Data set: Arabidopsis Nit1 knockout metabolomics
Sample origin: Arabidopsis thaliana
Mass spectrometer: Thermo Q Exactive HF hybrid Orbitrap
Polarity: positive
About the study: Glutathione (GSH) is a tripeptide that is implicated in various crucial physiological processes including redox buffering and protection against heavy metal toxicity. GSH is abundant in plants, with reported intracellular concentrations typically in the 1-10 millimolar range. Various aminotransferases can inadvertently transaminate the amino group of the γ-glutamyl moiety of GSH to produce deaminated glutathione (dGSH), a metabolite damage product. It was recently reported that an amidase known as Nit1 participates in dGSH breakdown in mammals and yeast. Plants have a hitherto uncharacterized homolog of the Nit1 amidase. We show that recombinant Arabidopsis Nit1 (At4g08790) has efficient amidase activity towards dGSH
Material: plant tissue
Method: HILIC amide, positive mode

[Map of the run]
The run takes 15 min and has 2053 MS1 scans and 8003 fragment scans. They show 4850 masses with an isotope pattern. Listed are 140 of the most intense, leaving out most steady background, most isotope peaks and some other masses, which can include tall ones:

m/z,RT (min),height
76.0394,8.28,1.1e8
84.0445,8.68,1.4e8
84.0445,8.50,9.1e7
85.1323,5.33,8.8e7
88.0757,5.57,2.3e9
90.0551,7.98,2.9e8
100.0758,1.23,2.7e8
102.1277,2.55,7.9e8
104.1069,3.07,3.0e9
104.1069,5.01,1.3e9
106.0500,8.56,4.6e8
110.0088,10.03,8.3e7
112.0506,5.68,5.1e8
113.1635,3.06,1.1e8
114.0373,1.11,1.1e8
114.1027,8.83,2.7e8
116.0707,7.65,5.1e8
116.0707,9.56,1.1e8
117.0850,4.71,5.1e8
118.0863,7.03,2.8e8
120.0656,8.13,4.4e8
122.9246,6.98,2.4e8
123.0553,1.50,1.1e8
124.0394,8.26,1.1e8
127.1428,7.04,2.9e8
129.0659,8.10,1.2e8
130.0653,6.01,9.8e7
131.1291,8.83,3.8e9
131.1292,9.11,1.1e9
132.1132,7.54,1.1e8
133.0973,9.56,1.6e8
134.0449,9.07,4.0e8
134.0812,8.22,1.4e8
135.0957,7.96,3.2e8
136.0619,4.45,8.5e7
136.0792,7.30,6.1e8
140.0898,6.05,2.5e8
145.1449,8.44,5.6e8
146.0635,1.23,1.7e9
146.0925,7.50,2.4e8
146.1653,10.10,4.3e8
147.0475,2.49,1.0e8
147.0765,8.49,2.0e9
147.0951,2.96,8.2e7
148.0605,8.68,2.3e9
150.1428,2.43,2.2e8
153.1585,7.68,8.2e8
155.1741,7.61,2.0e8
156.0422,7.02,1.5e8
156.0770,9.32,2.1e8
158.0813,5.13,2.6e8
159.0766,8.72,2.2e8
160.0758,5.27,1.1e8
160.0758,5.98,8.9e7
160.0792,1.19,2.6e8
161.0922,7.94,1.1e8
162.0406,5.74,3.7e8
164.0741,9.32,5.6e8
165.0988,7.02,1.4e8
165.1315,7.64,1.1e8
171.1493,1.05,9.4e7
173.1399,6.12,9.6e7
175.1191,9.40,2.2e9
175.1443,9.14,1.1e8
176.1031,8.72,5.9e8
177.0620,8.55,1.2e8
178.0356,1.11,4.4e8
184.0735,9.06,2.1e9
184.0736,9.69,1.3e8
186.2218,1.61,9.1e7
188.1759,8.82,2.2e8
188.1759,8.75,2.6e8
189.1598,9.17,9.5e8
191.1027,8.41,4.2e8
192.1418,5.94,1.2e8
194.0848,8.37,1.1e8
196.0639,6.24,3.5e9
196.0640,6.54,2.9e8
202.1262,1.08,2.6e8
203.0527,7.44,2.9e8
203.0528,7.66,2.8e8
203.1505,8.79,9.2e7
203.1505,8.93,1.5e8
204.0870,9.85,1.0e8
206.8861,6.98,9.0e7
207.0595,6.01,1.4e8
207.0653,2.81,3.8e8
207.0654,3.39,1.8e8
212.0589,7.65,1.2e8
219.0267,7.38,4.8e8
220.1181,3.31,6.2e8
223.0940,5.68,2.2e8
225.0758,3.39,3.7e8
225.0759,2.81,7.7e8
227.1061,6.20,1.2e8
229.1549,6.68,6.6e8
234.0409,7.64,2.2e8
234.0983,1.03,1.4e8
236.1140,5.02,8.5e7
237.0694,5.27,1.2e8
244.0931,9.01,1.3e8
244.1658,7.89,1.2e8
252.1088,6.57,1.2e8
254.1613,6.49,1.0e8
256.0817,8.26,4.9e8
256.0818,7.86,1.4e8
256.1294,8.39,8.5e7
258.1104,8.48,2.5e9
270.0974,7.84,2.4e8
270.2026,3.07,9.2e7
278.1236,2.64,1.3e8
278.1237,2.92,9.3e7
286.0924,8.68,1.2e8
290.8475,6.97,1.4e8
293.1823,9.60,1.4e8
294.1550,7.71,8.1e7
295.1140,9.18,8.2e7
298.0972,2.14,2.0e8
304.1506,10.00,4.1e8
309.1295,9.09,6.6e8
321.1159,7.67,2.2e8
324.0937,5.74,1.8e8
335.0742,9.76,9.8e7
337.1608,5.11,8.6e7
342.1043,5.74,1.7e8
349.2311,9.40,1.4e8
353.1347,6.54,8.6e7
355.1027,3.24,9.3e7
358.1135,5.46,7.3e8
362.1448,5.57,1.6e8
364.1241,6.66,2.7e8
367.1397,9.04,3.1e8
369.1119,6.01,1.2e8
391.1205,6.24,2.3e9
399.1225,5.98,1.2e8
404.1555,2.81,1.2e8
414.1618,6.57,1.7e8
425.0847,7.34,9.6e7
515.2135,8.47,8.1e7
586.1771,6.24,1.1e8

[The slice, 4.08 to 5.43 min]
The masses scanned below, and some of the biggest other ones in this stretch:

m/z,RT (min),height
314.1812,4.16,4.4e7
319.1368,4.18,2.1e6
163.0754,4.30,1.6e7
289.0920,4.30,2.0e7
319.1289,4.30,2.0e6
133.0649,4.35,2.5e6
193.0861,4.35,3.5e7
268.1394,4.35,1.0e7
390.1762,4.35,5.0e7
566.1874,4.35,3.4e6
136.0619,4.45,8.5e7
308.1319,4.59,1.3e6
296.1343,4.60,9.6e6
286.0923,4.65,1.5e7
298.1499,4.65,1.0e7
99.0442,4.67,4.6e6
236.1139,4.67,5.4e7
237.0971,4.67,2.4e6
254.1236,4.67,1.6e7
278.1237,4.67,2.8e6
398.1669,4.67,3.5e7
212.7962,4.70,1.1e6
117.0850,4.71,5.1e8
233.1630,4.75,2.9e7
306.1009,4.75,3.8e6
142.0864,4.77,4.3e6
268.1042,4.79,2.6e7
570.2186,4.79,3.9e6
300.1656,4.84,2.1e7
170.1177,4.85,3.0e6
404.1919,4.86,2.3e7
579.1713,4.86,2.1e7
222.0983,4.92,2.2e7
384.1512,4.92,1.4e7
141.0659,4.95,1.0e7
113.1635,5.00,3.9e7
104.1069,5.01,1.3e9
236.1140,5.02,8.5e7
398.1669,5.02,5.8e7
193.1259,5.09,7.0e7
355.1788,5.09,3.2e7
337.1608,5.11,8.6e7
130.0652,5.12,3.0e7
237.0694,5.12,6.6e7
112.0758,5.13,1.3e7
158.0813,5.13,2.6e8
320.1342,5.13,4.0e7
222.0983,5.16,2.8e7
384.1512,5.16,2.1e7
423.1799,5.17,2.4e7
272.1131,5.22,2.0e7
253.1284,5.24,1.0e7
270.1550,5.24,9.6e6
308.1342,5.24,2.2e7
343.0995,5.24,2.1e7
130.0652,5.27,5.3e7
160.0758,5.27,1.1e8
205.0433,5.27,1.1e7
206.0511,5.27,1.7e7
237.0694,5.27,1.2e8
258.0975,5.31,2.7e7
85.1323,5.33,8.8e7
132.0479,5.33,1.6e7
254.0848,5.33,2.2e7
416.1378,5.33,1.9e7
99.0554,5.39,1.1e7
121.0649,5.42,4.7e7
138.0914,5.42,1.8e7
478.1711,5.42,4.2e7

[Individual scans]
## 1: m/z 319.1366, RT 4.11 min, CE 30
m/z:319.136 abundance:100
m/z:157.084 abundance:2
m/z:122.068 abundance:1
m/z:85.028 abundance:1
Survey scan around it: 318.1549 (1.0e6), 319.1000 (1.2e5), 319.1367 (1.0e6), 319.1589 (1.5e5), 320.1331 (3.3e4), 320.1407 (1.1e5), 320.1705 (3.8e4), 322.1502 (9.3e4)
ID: C12H24NaO8+; most likely C12H24O8 as [M+Na]+. No structure assigned.
Fragment ions:
- 319.136 = precursor
- 157.084 = C6H14NaO3+
- 85.028 = C4H5O2+

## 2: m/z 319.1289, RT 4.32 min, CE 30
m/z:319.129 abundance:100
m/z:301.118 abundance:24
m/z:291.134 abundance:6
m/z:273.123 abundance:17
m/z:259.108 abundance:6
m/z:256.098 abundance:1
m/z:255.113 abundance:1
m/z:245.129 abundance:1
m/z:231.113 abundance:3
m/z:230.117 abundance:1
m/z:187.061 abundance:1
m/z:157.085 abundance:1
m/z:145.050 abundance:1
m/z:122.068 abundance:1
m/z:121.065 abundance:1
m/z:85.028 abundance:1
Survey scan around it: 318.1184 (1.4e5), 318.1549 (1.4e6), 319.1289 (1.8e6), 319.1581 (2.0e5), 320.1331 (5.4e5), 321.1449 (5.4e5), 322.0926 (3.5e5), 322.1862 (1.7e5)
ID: C16H19N2O5+; most likely C16H18N2O5 as [M+H]+. No structure assigned.
Fragment ions:
- 319.129 = precursor
- 301.118 = C16H17N2O4+ loss of H2O
- 291.134 = C15H19N2O4+ loss of CO
- 273.123 = C15H17N2O3+ loss of CH2O2
- 259.108 = C14H15N2O3+ loss of C2H4O2
- 255.113 = C15H15N2O2+ loss of CH2O2 + H2O
- 245.129 = C14H17N2O2+ loss of C2H2O3
- 231.113 = C13H15N2O2+ loss of C3H4O3
- 85.028 = C4H5O2+

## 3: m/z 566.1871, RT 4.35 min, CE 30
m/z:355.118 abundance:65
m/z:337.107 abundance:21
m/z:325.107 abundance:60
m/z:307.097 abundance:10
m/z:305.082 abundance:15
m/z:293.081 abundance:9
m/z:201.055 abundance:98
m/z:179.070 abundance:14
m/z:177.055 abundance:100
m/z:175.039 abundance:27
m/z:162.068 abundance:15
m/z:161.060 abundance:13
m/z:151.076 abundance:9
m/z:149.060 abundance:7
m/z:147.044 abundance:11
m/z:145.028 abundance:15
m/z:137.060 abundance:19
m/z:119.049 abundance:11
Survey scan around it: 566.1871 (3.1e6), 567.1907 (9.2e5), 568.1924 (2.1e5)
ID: C26H32NO13+; most likely C26H28O13 as [M+NH4]+. No structure assigned.
Fragment ions:
- 355.118 = C20H19O6+
- 337.107 = C20H17O5+
- 325.107 = C19H17O5+
- 307.097 = C19H15O4+
- 305.082 = C19H13O4+
- 293.081 = C18H13O4+
- 201.055 = C12H9O3+
- 179.070 = C10H11O3+
- 177.055 = C10H9O3+
- 175.039 = C10H7O3+
- 162.068 = C10H10O2+•
- 161.060 = C10H9O2+
- 151.076 = C9H11O2+
- 149.060 = C9H9O2+
- 147.044 = C9H7O2+
- 145.028 = C9H5O2+
- 137.060 = C8H9O2+
- 119.049 = C8H7O+

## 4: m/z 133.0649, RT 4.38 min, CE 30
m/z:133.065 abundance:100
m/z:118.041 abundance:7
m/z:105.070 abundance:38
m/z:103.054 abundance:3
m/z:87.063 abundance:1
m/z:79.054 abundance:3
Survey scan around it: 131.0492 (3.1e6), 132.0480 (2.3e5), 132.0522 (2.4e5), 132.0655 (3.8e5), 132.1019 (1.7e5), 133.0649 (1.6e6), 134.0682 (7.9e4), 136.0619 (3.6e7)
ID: Ion formula C9H9O+; adduct and structure open.
Fragment ions:
- 133.065 = precursor
- 118.041 = C8H6O+•
- 105.070 = C8H9+ loss of CO
- 103.054 = C8H7+ loss of CH2O
- 79.054 = C6H7+ loss of C3H2O

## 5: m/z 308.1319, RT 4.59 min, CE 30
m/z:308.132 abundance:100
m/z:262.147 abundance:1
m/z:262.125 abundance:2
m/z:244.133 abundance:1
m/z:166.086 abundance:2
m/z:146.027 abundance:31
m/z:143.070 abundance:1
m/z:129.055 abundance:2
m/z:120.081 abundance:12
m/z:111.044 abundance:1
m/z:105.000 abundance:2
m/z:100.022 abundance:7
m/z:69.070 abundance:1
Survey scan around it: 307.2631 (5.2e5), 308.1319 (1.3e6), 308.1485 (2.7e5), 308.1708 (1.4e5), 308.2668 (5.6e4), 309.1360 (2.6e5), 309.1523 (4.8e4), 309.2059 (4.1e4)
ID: Formula C16H21NO3S ([M+H]+), rings plus double bonds: 7. No structure assigned.
Fragment ions:
- 308.132 = precursor
- 244.133 = C15H18NO2+ loss of CH4OS
- 166.086 = C9H12NO2+
- 146.027 = C5H8NO2S+
- 143.070 = C7H11O3+
- 129.055 = C6H9O3+
- 120.081 = C8H10N+
- 111.044 = C6H7O2+
- 105.000 = C3H5O2S+
- 100.022 = C4H6NS+
- 69.070 = C5H9+

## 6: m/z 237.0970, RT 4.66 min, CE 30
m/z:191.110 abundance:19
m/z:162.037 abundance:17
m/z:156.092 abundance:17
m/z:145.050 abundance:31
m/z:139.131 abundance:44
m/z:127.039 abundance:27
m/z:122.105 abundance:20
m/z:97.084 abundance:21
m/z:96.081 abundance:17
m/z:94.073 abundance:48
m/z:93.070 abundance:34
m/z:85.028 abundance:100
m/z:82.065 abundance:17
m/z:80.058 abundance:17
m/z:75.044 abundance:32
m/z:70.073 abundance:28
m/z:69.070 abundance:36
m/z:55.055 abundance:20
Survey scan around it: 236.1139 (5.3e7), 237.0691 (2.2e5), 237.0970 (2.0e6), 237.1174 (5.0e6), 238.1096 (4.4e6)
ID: Ion formula C9H17O7+; adduct and structure open. Another ion of the same compound would help confirm this.
Fragment ions:
- 145.050 = C6H9O4+ loss of C3H8O3
- 127.039 = C6H7O3+
- 93.070 = C7H9+
- 85.028 = C4H5O2+
- 75.044 = C3H7O2+
- 69.070 = C5H9+
- 55.055 = C4H7+

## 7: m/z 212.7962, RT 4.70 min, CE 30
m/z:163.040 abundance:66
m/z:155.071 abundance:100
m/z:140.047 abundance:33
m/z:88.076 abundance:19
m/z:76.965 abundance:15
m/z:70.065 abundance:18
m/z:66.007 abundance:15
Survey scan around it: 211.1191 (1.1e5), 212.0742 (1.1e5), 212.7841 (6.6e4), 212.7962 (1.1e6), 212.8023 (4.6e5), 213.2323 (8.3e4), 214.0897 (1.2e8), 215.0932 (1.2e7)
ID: Unassigned.

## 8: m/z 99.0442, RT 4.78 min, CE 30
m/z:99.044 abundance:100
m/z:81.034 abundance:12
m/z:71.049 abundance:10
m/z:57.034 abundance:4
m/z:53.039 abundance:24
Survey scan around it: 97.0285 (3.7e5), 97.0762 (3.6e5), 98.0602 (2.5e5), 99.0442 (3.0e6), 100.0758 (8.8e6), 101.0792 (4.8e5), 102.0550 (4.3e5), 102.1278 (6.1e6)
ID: Ion formula C5H7O2+; adduct and structure open.
Fragment ions:
- 99.044 = precursor
- 81.034 = C5H5O+ loss of H2O
- 71.049 = C4H7O+ loss of CO
- 57.034 = C3H5O+ loss of C2H2O
- 53.039 = C4H5+ loss of CH2O2

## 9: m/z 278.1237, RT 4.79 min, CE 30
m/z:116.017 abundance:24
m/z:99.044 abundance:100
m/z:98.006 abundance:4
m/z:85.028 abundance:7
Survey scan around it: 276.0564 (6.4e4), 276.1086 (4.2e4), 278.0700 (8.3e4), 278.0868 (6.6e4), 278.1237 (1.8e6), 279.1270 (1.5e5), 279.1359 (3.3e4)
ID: C11H20NO7+; most likely C11H16O7 as [M+NH4]+. No structure assigned. Class: Organooxygen compounds.
Fragment ions:
- 99.044 = C5H7O2+
- 85.028 = C4H5O2+

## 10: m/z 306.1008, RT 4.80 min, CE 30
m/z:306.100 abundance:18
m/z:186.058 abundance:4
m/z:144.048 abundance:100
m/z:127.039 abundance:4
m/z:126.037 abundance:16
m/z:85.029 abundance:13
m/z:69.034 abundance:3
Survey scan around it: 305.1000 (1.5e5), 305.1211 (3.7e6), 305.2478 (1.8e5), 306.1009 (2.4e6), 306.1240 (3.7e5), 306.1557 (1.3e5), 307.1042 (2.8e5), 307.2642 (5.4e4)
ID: C12H20NO6S+; most likely C12H19NO6S as [M+H]+. No structure assigned.
Candidates for C12H19NO6S [M+H]+, with the chance of each:
- Cc1ncsc1CCOC1OC(CO)C(O)C(O)C1O (in silico): 0.19
- other: 0.81
Fragment ions:
- 306.100 = precursor
- 144.048 = C6H10NOS+
- 126.037 = C6H8NS+
- 85.029 = C4H5O2+

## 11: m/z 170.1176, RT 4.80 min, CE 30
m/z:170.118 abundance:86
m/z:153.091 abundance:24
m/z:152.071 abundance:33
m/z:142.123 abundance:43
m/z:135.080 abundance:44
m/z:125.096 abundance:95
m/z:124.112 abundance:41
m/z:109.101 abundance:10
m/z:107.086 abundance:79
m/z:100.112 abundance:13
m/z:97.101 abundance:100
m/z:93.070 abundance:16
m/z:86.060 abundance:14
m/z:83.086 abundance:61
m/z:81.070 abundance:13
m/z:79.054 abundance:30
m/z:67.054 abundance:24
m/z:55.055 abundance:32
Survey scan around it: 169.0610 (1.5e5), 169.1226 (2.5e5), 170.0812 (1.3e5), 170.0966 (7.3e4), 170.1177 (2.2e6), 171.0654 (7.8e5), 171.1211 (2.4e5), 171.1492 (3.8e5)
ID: Ion formula C9H16NO2+; adduct and structure open.
Candidates for C9H17NO3 [M+H-H2O]+, with the chance of each:
- 9-amino-9-oxononanoic acid, NC(=O)CCCCCCCC(=O)O: 0.10
- other: 0.90
Fragment ions:
- 170.118 = precursor
- 153.091 = C9H13O2+ loss of NH3
- 142.123 = C8H16NO+ loss of CO
- 135.080 = C9H11O+ loss of H2O + NH3
- 125.096 = C8H13O+ loss of CH3NO
- 124.112 = C8H14N+ loss of CH2O2
- 109.101 = C8H13+ loss of CH3NO2
- 107.086 = C8H11+ loss of CH5NO2
- 100.112 = C6H14N+ loss of C3H2O2
- 97.101 = C7H13+ loss of C2H3NO2
- 93.070 = C7H9+ loss of C2H7NO2
- 86.060 = C4H8NO+ loss of C5H8O
- 83.086 = C6H11+ loss of C3H5NO2
- 81.070 = C6H9+ loss of C3H7NO2
- 79.054 = C6H7+ loss of C3H9NO2
- 67.054 = C5H7+
- 55.055 = C4H7+

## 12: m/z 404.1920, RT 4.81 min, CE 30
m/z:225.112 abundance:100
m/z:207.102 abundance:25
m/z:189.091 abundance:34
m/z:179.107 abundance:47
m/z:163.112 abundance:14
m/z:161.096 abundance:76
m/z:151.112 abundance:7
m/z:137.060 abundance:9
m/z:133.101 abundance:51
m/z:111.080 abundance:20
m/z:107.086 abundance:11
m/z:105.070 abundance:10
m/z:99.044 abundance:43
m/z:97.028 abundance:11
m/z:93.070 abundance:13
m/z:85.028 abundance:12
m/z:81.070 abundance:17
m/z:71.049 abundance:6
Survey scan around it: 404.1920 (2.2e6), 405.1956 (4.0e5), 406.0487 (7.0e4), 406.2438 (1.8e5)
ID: C18H30NO9+; most likely C18H26O9 as [M+NH4]+. No structure assigned.
Fragment ions:
- 225.112 = C12H17O4+
- 207.102 = C12H15O3+
- 189.091 = C12H13O2+
- 179.107 = C11H15O2+
- 163.112 = C11H15O+
- 161.096 = C11H13O+
- 151.112 = C10H15O+
- 137.060 = C8H9O2+
- 133.101 = C10H13+
- 111.080 = C7H11O+
- 107.086 = C8H11+
- 105.070 = C8H9+
- 99.044 = C5H7O2+
- 97.028 = C5H5O2+
- 93.070 = C7H9+
- 85.028 = C4H5O2+
- 81.070 = C6H9+
- 71.049 = C4H7O+

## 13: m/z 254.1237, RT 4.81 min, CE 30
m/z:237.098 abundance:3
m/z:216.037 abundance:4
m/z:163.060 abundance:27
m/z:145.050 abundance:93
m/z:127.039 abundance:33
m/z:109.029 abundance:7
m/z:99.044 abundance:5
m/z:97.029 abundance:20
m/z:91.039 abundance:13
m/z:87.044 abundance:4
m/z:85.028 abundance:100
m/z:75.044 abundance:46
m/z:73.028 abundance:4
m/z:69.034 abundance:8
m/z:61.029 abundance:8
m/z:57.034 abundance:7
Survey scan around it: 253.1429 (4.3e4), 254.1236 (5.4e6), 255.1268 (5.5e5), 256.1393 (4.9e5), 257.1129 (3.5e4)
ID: C9H20NO7+; most likely C9H16O7 as [M+NH4]+. No structure assigned.
Candidates for C9H16O7 [M+NH4]+, with the chance of each:
- CC(=O)COC1OC(CO)C(O)C(O)C1O: 0.14
- 2-(hydroxymethyl)-6-(oxiran-2-ylmethoxy)oxane-3,4,5-triol, OCC1OC(OCC2CO2)C(O)C(O)C1O: 0.08
- COC1COC2C(O1)OC(CO)C(O)C2O: 0.03
- other: 0.75
Fragment ions:
- 163.060 = C6H11O5+ loss of C3H9NO2
- 145.050 = C6H9O4+
- 127.039 = C6H7O3+
- 109.029 = C6H5O2+
- 99.044 = C5H7O2+
- 97.029 = C5H5O2+
- 91.039 = C3H7O3+
- 85.028 = C4H5O2+
- 75.044 = C3H7O2+
- 73.028 = C3H5O2+
- 69.034 = C4H5O+
- 61.029 = C2H5O2+
- 57.034 = C3H5O+

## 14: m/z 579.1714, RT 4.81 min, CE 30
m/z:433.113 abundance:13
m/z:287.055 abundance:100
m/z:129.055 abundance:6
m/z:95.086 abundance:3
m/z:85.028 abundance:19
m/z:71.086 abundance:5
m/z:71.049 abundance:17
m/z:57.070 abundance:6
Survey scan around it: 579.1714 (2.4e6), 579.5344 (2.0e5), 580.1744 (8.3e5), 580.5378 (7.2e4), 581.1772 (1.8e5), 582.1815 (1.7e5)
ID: Neutral formula C27H30O14 ([M+H]+); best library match Kaempferitrin, SMILES C1(O)C(Oc2c(-c3ccc(O)cc3)oc3cc(OC4OC(C)C(O)C(O)C4O)cc(O)c3c2=O)OC(C)C(O)C1O. Regioisomers cannot be ruled out by MS2. (Phenylpropanoids and polyketides > Flavonoids).
Fragment ions:
- 433.113 = C21H21O10+
- 287.055 = C15H11O6+
- 129.055 = C6H9O3+
- 85.028 = C4H5O2+
- 71.049 = C4H7O+

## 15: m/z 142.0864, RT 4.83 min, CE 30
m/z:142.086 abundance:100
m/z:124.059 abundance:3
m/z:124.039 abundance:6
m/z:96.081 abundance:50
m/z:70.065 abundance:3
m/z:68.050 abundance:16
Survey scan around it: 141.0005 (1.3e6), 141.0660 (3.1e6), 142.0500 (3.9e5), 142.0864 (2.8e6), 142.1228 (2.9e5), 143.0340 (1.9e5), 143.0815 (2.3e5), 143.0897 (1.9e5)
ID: Ion formula C7H12NO2+; adduct and structure open.
Fragment ions:
- 142.086 = precursor
- 96.081 = C6H10N+ loss of CH2O2
- 70.065 = C4H8N+ loss of C3H4O2
- 68.050 = C4H6N+ loss of C3H6O2

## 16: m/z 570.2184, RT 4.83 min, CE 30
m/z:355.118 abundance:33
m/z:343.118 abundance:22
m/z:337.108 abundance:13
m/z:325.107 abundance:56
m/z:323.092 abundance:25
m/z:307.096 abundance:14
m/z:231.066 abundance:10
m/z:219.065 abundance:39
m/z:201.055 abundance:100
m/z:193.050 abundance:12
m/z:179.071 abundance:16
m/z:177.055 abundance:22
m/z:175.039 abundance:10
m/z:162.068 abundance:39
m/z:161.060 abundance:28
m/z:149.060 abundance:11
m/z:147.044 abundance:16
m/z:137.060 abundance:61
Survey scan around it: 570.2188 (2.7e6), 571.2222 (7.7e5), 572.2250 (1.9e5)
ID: C26H36NO13+; most likely C26H32O13 as [M+NH4]+. No structure assigned.
Candidates for C26H32O13 [M+NH4]+, with the chance of each:
- COc1cc(C=CC(=O)O)ccc1OC(CO)C(O)c1ccc(OC2OC(CO)C(O)C(O)C2O)c(OC)c1: 0.08
- COc1cc(C(OC2OC(CO)C(O)C(O)C2O)C(CO)Oc2ccc(C=CC(=O)O)cc2OC)ccc1O (in silico): 0.05
- other: 0.87
Fragment ions:
- 343.118 = C19H19O6+
- 307.096 = C19H15O4+
- 231.066 = C13H11O4+
- 219.065 = C12H11O4+
- 201.055 = C12H9O3+
- 193.050 = C10H9O4+
- 179.071 = C10H11O3+
- 177.055 = C10H9O3+
- 175.039 = C10H7O3+
- 162.068 = C10H10O2+•
- 161.060 = C10H9O2+
- 149.060 = C9H9O2+
- 147.044 = C9H7O2+
- 137.060 = C8H9O2+

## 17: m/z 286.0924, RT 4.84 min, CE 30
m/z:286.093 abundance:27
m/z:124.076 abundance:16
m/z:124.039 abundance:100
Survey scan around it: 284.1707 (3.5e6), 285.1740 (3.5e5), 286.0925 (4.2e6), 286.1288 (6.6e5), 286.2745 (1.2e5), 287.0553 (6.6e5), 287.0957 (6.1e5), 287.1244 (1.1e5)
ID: Ion formula C12H16NO7+; adduct and structure open.
Candidates for C12H16NO7 [M]+, with the chance of each:
- N-Glucosylnicotinate, O=C(O)c1ccc[n+](C2OC(CO)C(O)C(O)C2O)c1: 0.24
- other: 0.76
Fragment ions:
- 286.093 = precursor
- 124.076 = C7H10NO+
- 124.039 = C6H6NO2+

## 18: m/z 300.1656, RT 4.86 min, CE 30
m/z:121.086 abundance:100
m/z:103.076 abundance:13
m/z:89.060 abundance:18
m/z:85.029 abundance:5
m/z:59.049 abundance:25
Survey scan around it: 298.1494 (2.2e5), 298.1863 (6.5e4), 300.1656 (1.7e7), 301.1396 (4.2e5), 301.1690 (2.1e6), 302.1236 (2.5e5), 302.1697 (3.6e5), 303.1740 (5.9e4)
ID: Ion formula C11H26NO8+; adduct and structure open.
Fragment ions:
- 121.086 = C5H13O3+
- 103.076 = C5H11O2+
- 89.060 = C4H9O2+
- 85.029 = C4H5O2+
- 59.049 = C3H7O+

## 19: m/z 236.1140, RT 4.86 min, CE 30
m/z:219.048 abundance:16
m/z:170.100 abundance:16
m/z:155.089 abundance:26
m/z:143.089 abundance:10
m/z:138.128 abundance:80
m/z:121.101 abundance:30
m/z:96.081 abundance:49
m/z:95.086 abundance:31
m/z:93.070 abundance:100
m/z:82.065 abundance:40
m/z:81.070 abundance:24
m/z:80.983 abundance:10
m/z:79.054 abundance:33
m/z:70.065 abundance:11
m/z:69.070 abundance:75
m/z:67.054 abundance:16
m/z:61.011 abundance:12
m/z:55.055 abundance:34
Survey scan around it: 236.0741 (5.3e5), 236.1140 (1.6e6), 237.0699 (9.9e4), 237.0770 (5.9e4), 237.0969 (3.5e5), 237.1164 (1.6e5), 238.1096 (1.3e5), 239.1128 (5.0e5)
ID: Best ion formula, uncertain: C10H22NOS2+.
Fragment ions:
- 170.100 = C9H16NS+
- 155.089 = C9H15S+
- 143.089 = C8H15S+ loss of C2H7NOS
- 138.128 = C9H16N+
- 121.101 = C9H13+
- 96.081 = C6H10N+
- 95.086 = C7H11+
- 93.070 = C7H9+
- 82.065 = C5H8N+
- 81.070 = C6H9+
- 80.983 = CH5S2+
- 79.054 = C6H7+
- 70.065 = C4H8N+
- 69.070 = C5H9+
- 67.054 = C5H7+
- 61.011 = C2H5S+
- 55.055 = C4H7+

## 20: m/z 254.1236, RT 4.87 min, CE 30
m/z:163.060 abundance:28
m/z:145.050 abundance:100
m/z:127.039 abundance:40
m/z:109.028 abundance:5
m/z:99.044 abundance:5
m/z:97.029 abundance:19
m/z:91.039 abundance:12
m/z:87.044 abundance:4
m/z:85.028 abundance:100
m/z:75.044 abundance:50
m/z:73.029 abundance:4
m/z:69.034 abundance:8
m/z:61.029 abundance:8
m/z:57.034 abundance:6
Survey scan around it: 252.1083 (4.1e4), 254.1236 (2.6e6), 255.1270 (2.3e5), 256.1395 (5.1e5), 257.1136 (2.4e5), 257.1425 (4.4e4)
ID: C9H20NO7+; most likely C9H16O7 as [M+NH4]+. No structure assigned.
Candidates for C9H16O7 [M+NH4]+, with the chance of each:
- CC(=O)COC1OC(CO)C(O)C(O)C1O: 0.14
- 2-(hydroxymethyl)-6-(oxiran-2-ylmethoxy)oxane-3,4,5-triol, OCC1OC(OCC2CO2)C(O)C(O)C1O: 0.08
- COC1COC2C(O1)OC(CO)C(O)C2O: 0.03
- other: 0.75
Fragment ions:
- 163.060 = C6H11O5+ loss of C3H9NO2
- 145.050 = C6H9O4+
- 127.039 = C6H7O3+
- 109.028 = C6H5O2+
- 99.044 = C5H7O2+
- 97.029 = C5H5O2+
- 91.039 = C3H7O3+
- 87.044 = C4H7O2+
- 85.028 = C4H5O2+
- 75.044 = C3H7O2+
- 73.029 = C3H5O2+
- 69.034 = C4H5O+
- 61.029 = C2H5O2+
- 57.034 = C3H5O+

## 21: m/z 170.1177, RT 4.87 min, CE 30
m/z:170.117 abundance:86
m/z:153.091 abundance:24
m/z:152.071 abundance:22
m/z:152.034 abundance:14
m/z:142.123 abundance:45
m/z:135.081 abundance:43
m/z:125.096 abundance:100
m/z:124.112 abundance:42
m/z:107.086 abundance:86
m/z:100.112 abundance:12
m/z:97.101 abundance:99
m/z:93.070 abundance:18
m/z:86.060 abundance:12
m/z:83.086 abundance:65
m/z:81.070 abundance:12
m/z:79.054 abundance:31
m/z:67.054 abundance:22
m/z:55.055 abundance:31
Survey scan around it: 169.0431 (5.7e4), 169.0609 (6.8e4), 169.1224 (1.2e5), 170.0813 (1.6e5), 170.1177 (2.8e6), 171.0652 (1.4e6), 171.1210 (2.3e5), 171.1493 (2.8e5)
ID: Ion formula C9H16NO2+; adduct and structure open.
Fragment ions:
- 170.117 = precursor
- 153.091 = C9H13O2+ loss of NH3
- 142.123 = C8H16NO+ loss of CO
- 135.081 = C9H11O+ loss of H2O + NH3
- 125.096 = C8H13O+ loss of CH3NO
- 124.112 = C8H14N+ loss of CH2O2
- 107.086 = C8H11+ loss of CH5NO2
- 100.112 = C6H14N+ loss of C3H2O2
- 97.101 = C7H13+ loss of C2H3NO2
- 93.070 = C7H9+ loss of C2H7NO2
- 86.060 = C4H8NO+ loss of C5H8O
- 83.086 = C6H11+ loss of C3H5NO2
- 81.070 = C6H9+ loss of C3H7NO2
- 79.054 = C6H7+ loss of C3H9NO2
- 67.054 = C5H7+
- 55.055 = C4H7+

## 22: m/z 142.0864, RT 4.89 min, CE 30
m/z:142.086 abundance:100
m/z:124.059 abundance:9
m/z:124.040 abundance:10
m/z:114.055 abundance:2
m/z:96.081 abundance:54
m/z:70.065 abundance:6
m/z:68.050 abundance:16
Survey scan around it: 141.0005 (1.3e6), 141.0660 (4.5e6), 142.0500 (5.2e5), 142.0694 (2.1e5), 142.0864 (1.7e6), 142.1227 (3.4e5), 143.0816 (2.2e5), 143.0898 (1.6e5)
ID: Ion formula C7H12NO2+; adduct and structure open. Class: Carboxylic acids and derivatives.
Fragment ions:
- 142.086 = precursor
- 96.081 = C6H10N+ loss of CH2O2
- 70.065 = C4H8N+ loss of C3H4O2
- 68.050 = C4H6N+ loss of C3H6O2

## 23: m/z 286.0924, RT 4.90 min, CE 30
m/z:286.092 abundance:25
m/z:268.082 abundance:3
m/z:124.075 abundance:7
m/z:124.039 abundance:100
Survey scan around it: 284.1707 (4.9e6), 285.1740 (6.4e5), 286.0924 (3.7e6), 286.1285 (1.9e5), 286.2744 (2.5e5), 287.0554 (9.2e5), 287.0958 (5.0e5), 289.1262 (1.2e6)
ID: Ion formula C12H16NO7+; adduct and structure open.
Candidates for C12H16NO7 [M]+, with the chance of each:
- N-Glucosylnicotinate, O=C(O)c1ccc[n+](C2OC(CO)C(O)C(O)C2O)c1: 0.24
- other: 0.76
Fragment ions:
- 286.092 = precursor
- 124.075 = C7H10NO+
- 124.039 = C6H6NO2+

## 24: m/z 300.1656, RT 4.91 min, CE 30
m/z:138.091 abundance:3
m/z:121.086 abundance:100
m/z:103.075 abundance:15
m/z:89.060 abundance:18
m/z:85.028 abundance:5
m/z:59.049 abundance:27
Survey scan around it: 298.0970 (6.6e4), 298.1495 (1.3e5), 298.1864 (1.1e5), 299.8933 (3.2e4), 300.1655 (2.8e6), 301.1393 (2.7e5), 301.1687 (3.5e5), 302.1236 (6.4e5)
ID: Ion formula C11H26NO8+; adduct and structure open.
Fragment ions:
- 121.086 = C5H13O3+
- 103.075 = C5H11O2+
- 89.060 = C4H9O2+
- 85.028 = C4H5O2+
- 59.049 = C3H7O+

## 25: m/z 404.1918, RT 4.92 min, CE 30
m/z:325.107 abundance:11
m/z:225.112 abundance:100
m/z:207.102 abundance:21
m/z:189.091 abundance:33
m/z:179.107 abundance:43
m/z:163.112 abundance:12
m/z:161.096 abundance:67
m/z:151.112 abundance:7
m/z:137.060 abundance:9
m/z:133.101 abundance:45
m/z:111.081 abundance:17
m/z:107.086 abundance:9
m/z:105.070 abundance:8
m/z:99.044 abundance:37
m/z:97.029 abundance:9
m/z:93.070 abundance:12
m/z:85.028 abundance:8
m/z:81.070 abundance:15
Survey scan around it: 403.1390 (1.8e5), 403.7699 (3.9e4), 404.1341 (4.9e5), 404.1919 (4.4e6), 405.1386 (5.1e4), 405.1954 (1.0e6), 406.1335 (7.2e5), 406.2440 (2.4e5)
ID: C18H30NO9+; most likely C18H26O9 as [M+NH4]+. No structure assigned.
Fragment ions:
- 225.112 = C12H17O4+
- 207.102 = C12H15O3+
- 189.091 = C12H13O2+
- 179.107 = C11H15O2+
- 163.112 = C11H15O+
- 161.096 = C11H13O+
- 151.112 = C10H15O+
- 137.060 = C8H9O2+
- 133.101 = C10H13+
- 111.081 = C7H11O+
- 107.086 = C8H11+
- 105.070 = C8H9+
- 99.044 = C5H7O2+
- 97.029 = C5H5O2+
- 93.070 = C7H9+
- 85.028 = C4H5O2+
- 81.070 = C6H9+

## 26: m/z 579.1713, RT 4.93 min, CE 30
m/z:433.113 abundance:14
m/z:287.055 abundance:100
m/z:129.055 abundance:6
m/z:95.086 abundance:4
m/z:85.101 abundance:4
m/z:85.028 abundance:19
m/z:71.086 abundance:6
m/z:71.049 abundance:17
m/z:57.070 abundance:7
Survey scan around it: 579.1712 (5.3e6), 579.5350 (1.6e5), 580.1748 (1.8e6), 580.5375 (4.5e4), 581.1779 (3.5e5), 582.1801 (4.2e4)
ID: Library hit: Kaempferitrin; C27H30O14; [M+H]+; CC1OC(Oc2cc(O)c3c(=O)c(OC4OC(C)C(O)C(O)C4O)c(-c4ccc(O)cc4)oc3c2)C(O)C(O)C1O. Regioisomers cannot be ruled out by MS2.
Fragment ions:
- 433.113 = C21H21O10+
- 287.055 = C15H11O6+
- 129.055 = C6H9O3+
- 85.028 = C4H5O2+
- 71.049 = C4H7O+

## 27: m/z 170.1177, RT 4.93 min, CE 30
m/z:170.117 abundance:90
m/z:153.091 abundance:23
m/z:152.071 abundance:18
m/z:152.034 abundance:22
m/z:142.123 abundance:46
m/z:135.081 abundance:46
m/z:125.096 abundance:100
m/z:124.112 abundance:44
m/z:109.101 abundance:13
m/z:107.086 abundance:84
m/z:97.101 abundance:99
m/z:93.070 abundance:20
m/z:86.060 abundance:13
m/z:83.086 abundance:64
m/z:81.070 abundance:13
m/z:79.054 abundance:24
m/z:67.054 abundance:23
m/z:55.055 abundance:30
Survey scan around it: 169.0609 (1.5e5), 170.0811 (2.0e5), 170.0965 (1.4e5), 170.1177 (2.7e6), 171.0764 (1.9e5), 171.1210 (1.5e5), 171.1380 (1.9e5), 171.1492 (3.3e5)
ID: Ion formula C9H16NO2+; adduct and structure open.
Fragment ions:
- 170.117 = precursor
- 153.091 = C9H13O2+ loss of NH3
- 142.123 = C8H16NO+ loss of CO
- 135.081 = C9H11O+ loss of H2O + NH3
- 125.096 = C8H13O+ loss of CH3NO
- 124.112 = C8H14N+ loss of CH2O2
- 109.101 = C8H13+ loss of CH3NO2
- 107.086 = C8H11+ loss of CH5NO2
- 97.101 = C7H13+ loss of C2H3NO2
- 93.070 = C7H9+ loss of C2H7NO2
- 86.060 = C4H8NO+ loss of C5H8O
- 83.086 = C6H11+ loss of C3H5NO2
- 81.070 = C6H9+ loss of C3H7NO2
- 79.054 = C6H7+ loss of C3H9NO2
- 67.054 = C5H7+
- 55.055 = C4H7+

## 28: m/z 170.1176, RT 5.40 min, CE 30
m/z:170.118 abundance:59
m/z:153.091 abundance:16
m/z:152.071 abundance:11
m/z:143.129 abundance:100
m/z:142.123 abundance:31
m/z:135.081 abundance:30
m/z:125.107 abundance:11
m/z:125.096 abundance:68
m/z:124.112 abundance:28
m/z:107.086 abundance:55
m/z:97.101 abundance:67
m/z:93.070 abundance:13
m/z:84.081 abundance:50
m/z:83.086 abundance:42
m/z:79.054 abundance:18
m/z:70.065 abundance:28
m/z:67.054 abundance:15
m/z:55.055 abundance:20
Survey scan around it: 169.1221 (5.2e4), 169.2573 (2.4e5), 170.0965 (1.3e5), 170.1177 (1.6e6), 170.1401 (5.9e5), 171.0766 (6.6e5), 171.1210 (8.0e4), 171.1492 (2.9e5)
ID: Ion formula C9H16NO2+; adduct and structure open.
Fragment ions:
- 170.118 = precursor
- 153.091 = C9H13O2+ loss of NH3
- 142.123 = C8H16NO+ loss of CO
- 135.081 = C9H11O+ loss of H2O + NH3
- 125.096 = C8H13O+ loss of CH3NO
- 124.112 = C8H14N+ loss of CH2O2
- 107.086 = C8H11+ loss of CH5NO2
- 97.101 = C7H13+ loss of C2H3NO2
- 93.070 = C7H9+ loss of C2H7NO2
- 84.081 = C5H10N+ loss of C4H6O2
- 83.086 = C6H11+ loss of C3H5NO2
- 79.054 = C6H7+ loss of C3H9NO2
- 70.065 = C4H8N+
- 67.054 = C5H7+
- 55.055 = C4H7+

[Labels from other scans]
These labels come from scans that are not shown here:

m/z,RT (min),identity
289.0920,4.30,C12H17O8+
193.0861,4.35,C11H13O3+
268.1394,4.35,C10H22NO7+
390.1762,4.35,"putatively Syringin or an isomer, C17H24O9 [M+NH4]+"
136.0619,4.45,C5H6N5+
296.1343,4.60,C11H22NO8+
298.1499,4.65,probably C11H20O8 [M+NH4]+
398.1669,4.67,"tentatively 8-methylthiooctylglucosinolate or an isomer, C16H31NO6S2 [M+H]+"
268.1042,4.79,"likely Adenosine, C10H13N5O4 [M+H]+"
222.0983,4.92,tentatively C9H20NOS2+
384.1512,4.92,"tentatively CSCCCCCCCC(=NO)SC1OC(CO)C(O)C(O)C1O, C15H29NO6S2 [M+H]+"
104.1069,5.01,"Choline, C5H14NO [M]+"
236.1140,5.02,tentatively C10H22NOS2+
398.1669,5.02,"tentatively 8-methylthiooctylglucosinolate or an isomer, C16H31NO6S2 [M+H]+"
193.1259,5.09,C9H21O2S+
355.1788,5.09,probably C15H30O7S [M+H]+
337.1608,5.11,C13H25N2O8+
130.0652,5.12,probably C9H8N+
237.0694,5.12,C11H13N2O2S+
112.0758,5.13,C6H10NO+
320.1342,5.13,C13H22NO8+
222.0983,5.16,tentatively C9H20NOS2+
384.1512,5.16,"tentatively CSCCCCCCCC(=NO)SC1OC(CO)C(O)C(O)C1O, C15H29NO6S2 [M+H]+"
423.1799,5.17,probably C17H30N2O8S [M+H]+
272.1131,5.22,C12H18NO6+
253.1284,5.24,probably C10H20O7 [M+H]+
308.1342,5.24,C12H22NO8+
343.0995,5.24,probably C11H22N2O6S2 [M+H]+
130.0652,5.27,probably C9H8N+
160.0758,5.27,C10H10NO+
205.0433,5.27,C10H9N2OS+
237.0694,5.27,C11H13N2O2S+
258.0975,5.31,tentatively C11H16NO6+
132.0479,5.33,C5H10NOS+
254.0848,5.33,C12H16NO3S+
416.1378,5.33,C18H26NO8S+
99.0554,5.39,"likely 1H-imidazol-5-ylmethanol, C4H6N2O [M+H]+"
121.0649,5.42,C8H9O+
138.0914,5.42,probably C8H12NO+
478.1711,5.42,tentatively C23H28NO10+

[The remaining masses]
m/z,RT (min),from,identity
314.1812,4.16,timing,probably [M+NH4]+ of the molecule that gives 319.1368 (C12H24O8)
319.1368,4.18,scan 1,probably C12H24O8 [M+Na]+
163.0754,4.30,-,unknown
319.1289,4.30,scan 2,probably C16H18N2O5 [M+H]+
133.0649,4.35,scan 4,C9H9O+
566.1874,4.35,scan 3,probably C26H28O13 [M+NH4]+
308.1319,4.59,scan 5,probably C16H21NO3S [M+H]+
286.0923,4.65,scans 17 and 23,C12H16NO7+
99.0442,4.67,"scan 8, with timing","C5H7O2+, probably an in-source fragment of the molecule that gives 278.1237 (C11H16O7)"
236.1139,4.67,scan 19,tentatively C10H22NOS2+
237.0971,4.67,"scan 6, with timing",probably [M+H]+ of the molecule that gives 254.1236 (C9H16O7)
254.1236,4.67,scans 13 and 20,probably C9H16O7 [M+NH4]+
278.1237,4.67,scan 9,probably C11H16O7 [M+NH4]+
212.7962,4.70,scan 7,unknown
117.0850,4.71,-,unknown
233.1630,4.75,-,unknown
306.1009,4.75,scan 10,probably C12H19NO6S [M+H]+
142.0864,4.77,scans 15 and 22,C7H12NO2+
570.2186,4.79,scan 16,probably C26H32O13 [M+NH4]+
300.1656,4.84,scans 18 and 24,C11H26NO8+
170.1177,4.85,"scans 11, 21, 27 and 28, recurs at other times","C9H16NO2+ (perhaps background, or a peak's tail)"
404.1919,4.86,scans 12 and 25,probably C18H26O9 [M+NH4]+
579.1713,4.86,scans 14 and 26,"putatively Kaempferitrin or an isomer, C27H30O14 [M+H]+"
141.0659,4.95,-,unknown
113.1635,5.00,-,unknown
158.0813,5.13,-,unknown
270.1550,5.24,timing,probably [M+NH4]+ of the molecule that gives 253.1284 (C10H20O7)
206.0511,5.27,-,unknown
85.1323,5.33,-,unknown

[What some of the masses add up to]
- At 4.18 min, 2 masses probably come from one molecule, C12H24O8: 319.1368 [M+Na]+ and 314.1812 [M+NH4]+.
- At 4.67 min, 2 masses probably come from one molecule, C9H16O7: 254.1236 [M+NH4]+ and 237.0971 [M+H]+.
- At 4.67 min, 2 masses probably come from one molecule, C11H16O7: 278.1237 [M+NH4]+ and 99.0442 fragment.
- At 5.24 min, 2 masses probably come from one molecule, C10H20O7: 253.1284 [M+H]+ and 270.1550 [M+NH4]+.